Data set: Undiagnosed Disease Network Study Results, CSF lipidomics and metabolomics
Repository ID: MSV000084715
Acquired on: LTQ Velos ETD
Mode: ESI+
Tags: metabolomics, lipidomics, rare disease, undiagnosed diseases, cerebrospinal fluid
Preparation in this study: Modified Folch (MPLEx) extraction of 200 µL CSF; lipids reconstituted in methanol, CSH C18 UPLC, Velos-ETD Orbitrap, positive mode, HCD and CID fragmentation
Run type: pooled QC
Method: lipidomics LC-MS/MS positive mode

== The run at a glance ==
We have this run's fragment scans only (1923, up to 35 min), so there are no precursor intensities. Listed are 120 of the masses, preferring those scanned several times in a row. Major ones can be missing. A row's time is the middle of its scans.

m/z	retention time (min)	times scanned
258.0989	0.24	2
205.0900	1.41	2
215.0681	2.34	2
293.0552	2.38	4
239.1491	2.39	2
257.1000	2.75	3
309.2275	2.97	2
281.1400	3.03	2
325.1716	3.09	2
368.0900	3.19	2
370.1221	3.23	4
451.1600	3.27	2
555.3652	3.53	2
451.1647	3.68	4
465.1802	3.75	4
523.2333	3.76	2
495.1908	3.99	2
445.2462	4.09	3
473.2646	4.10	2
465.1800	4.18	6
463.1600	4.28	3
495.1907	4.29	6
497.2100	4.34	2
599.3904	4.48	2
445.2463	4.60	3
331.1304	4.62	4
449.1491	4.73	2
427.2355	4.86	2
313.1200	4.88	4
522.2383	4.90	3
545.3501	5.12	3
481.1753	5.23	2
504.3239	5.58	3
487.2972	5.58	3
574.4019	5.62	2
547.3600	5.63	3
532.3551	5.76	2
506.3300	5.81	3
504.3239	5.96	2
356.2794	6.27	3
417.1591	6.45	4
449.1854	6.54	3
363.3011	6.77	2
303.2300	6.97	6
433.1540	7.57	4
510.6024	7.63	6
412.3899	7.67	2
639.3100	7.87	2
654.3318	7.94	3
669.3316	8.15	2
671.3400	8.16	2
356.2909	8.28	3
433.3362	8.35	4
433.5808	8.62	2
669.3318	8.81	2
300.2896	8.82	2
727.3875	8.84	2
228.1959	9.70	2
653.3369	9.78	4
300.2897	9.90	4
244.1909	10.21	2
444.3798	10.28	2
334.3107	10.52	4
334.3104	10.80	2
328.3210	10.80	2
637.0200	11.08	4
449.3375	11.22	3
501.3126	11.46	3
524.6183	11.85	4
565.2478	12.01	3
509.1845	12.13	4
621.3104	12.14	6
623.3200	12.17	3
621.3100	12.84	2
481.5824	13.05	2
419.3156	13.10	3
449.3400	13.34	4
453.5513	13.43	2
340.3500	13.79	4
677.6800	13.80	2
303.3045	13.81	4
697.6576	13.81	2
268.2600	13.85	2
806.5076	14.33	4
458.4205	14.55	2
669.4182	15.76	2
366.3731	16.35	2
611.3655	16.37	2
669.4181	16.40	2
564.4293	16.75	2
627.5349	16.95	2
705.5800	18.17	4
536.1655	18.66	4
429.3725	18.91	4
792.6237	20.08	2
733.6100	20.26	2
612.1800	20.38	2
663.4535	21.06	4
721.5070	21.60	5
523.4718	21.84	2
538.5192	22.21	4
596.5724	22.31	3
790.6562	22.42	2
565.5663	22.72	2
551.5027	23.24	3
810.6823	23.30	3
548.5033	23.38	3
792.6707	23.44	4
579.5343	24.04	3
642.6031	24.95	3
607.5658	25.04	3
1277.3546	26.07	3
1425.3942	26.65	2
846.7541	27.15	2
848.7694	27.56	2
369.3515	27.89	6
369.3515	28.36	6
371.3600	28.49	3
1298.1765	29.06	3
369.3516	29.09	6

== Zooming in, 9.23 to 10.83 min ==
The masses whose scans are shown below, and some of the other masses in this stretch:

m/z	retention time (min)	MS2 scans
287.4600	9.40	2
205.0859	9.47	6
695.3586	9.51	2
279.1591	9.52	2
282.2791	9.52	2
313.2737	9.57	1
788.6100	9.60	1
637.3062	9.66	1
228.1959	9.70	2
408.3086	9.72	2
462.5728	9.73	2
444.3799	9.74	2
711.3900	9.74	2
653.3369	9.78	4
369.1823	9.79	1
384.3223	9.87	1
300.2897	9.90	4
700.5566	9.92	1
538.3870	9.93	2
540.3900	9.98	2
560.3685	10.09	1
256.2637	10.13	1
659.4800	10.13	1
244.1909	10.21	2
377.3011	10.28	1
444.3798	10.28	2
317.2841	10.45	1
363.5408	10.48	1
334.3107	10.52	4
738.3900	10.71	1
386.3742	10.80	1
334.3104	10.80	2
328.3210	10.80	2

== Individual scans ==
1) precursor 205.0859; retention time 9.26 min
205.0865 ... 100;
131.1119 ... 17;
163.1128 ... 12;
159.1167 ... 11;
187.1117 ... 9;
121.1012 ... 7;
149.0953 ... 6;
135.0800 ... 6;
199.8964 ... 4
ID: Tentative composition C12H13O3+. This scan alone may not settle the call.

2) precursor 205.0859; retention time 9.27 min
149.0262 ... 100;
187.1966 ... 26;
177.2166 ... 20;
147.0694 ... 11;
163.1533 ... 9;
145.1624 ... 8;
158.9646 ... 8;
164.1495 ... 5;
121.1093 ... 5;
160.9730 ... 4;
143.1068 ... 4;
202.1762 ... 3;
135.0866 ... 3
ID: Tentative composition C12H13O3+. This scan alone may not settle the call. Some main peaks are unassigned, so the spectrum may be mixed.

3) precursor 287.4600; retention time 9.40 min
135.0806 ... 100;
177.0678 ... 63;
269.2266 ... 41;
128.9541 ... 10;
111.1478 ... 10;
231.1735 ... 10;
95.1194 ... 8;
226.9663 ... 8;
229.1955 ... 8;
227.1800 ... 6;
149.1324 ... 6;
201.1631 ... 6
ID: No annotation.

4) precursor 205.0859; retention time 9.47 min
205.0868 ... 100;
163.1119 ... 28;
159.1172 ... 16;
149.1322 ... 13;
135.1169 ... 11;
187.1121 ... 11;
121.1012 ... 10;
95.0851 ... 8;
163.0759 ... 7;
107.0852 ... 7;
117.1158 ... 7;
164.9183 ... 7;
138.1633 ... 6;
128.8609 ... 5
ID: Tentative composition C12H13O3+. This scan alone may not settle the call.

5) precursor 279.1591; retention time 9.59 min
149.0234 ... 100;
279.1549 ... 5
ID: Tentatively Dibutyl phthalate, CCCCOC(=O)c1ccccc1C(=O)OCCCC or a related isomer (C16H22O4, [M+H]+). Estimated probability 0.52. Class: Benzene and substituted derivatives.
Peaks:
- 149.0234 C8H5O3+

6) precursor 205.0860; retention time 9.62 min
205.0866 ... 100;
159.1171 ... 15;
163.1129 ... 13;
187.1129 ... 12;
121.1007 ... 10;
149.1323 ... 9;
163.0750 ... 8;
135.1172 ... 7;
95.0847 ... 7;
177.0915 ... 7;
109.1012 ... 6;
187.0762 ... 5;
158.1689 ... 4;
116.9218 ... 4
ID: Tentative composition C12H13O3+. This scan alone may not settle the call.

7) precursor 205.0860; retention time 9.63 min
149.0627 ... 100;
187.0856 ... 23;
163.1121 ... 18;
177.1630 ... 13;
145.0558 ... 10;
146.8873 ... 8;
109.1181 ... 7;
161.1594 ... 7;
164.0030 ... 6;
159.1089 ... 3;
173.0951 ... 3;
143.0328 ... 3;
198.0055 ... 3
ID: Tentative composition C12H13O3+. This scan alone may not settle the call. Some main peaks are unassigned, so the spectrum may be mixed.

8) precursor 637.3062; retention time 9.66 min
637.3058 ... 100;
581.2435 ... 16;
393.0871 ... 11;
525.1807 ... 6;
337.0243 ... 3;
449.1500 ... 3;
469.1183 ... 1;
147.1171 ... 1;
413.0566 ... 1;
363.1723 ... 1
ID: Ion C29H49O15+; neutral C29H48O15, RDBE 6; structure open.
Peaks:
- 147.1171 C11H15+
- 393.0871 C11H21O15+
- 449.1500 C15H29O15+
- 469.1183 C17H25O15+
- 525.1807 C21H33O15+
- 581.2435 C25H41O15+ (loss of C4H8)
- 637.3058 C29H49O15+ precursor

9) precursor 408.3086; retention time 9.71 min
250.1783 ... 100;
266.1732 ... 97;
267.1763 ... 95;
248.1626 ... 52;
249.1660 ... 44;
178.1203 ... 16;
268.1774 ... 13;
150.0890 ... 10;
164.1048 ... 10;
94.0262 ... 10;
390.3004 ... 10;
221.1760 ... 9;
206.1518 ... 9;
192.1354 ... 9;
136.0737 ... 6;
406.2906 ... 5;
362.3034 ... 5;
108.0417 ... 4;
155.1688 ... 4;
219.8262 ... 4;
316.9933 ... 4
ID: Tentative composition C22H43NNaO4+. This ion alone may not settle the call. Estimated probability 0.67.
Peaks:
- 94.0262 C3H5NNaO+
- 108.0417 C4H7NNaO+
- 136.0737 C6H11NNaO+
- 150.0890 C7H13NNaO+
- 164.1048 C8H15NNaO+
- 178.1203 C9H17NNaO+
- 192.1354 C10H19NNaO+
- 206.1518 C11H21NNaO+
- 248.1626 C13H23NNaO2+
- 250.1783 C13H25NNaO2+
- 266.1732 C13H25NNaO3+
- 362.3034 C21H41NNaO2+ (loss of CH2O2)

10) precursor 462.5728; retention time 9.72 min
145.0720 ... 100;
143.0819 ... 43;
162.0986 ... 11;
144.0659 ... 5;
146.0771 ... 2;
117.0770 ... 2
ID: Low-mass fragments fit 144.0659 C6H10NO3+, 143.0819 C6H11N2O2+.

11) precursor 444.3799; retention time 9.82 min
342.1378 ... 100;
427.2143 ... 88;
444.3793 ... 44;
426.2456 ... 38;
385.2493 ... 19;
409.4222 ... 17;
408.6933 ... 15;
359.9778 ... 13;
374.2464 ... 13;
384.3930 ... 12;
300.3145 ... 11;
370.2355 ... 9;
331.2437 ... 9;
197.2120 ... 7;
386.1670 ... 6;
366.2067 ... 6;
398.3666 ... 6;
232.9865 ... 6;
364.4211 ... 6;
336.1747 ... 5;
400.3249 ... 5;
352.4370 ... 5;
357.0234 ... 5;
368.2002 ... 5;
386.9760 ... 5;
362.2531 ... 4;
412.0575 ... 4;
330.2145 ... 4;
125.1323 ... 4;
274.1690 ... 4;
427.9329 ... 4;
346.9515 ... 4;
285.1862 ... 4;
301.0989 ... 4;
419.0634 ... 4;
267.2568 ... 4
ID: Tentative composition C24H50N3O4+. This scan alone may not settle the call. Some main peaks are unassigned, so the spectrum may be mixed.

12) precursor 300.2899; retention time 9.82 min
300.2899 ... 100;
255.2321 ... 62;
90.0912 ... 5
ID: The ion is C18H38NO2+. Estimated probability 1.00. Class: Fatty Acyls.
Peaks:
- 90.0912 C4H12NO+
- 255.2321 C16H31O2+ (loss of C2H7N)
- 300.2899 C18H38NO2+ precursor

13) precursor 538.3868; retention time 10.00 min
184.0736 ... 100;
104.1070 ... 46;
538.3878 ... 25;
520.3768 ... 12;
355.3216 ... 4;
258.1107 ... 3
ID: [M+H]+ of LPC 19:0, C27H56NO7P (rule-based lipid annotation).
Peaks:
- 104.1070 C5H14NO+
- 184.0736 C5H15NO4P+
- 520.3768 C27H55NO6P+ (loss of H2O)
- 538.3878 C27H57NO7P+ precursor

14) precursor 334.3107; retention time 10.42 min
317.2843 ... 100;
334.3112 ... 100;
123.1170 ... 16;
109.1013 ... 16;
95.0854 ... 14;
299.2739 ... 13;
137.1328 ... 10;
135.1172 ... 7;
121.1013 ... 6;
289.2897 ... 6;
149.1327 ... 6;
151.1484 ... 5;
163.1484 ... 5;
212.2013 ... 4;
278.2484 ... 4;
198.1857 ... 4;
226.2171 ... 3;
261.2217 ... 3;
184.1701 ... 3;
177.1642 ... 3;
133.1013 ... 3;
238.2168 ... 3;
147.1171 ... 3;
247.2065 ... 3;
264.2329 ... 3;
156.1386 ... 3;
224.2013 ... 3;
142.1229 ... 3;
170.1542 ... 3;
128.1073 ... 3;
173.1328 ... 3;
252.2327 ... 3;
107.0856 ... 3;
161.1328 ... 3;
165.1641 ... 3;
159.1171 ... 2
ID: The ion is C22H40NO+. Estimated probability 1.00.
Peaks:
- 95.0854 C7H11+
- 109.1013 C8H13+
- 121.1013 C9H13+
- 123.1170 C9H15+
- 135.1172 C10H15+
- 137.1328 C10H17+
- 149.1327 C11H17+
- 151.1484 C11H19+
- 163.1484 C12H19+
- 289.2897 C21H37+ (loss of CH3NO)
- 299.2739 C22H35+ (loss of H2O + NH3)
- 317.2843 C22H37O+ (loss of NH3)
- 334.3112 C22H40NO+ precursor

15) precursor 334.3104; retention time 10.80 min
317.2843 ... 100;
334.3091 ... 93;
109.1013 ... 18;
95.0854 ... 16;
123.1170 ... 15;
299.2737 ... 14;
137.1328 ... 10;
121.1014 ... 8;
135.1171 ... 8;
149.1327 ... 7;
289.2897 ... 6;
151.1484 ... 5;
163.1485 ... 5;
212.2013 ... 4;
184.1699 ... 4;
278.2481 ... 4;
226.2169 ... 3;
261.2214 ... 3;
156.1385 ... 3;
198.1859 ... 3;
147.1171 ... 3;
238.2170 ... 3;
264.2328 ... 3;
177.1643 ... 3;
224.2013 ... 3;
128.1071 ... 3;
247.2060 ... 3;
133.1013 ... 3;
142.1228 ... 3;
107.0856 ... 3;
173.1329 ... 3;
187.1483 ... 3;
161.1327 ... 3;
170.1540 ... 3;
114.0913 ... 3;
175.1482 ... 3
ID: The ion is C22H40NO+. Estimated probability 1.00.
Peaks:
- 95.0854 C7H11+
- 109.1013 C8H13+
- 121.1014 C9H13+
- 123.1170 C9H15+
- 135.1171 C10H15+
- 137.1328 C10H17+
- 149.1327 C11H17+
- 151.1484 C11H19+
- 163.1485 C12H19+
- 289.2897 C21H37+ (loss of CH3NO)
- 299.2737 C22H35+ (loss of H2O + NH3)
- 317.2843 C22H37O+ (loss of NH3)
- 334.3091 C22H40NO+ precursor

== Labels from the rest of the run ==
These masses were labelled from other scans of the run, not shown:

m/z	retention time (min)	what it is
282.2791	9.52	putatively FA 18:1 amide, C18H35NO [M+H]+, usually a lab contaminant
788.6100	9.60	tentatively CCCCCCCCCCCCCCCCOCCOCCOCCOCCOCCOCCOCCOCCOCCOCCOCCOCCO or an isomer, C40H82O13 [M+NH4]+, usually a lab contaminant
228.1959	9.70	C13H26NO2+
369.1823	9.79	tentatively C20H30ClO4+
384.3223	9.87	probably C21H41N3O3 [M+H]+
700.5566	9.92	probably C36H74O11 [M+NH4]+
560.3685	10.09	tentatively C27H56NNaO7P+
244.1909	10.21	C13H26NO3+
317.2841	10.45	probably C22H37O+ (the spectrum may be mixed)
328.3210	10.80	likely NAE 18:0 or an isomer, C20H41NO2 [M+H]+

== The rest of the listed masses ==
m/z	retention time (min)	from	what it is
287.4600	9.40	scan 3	no label
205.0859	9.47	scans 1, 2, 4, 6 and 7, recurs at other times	tentatively C12H13O3+ (perhaps background, or a peak's tail)
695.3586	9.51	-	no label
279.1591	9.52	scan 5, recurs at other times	tentatively Dibutyl phthalate or an isomer, C16H22O4 [M+H]+, usually a lab contaminant (perhaps background, or a peak's tail)
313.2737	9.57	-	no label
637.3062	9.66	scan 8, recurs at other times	C29H49O15+ (perhaps background, or a peak's tail)
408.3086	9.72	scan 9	tentatively C22H43NNaO4+
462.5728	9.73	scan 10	no label
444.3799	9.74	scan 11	tentatively C24H50N3O4+ (the spectrum may be mixed)
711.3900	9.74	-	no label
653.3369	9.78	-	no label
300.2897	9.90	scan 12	C18H38NO2+
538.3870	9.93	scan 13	LPC 19:0, C27H56NO7P [M+H]+
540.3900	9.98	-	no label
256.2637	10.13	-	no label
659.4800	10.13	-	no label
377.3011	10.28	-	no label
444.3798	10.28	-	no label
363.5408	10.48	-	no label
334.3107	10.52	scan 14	C22H40NO+
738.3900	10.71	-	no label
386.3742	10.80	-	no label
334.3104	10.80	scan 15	C22H40NO+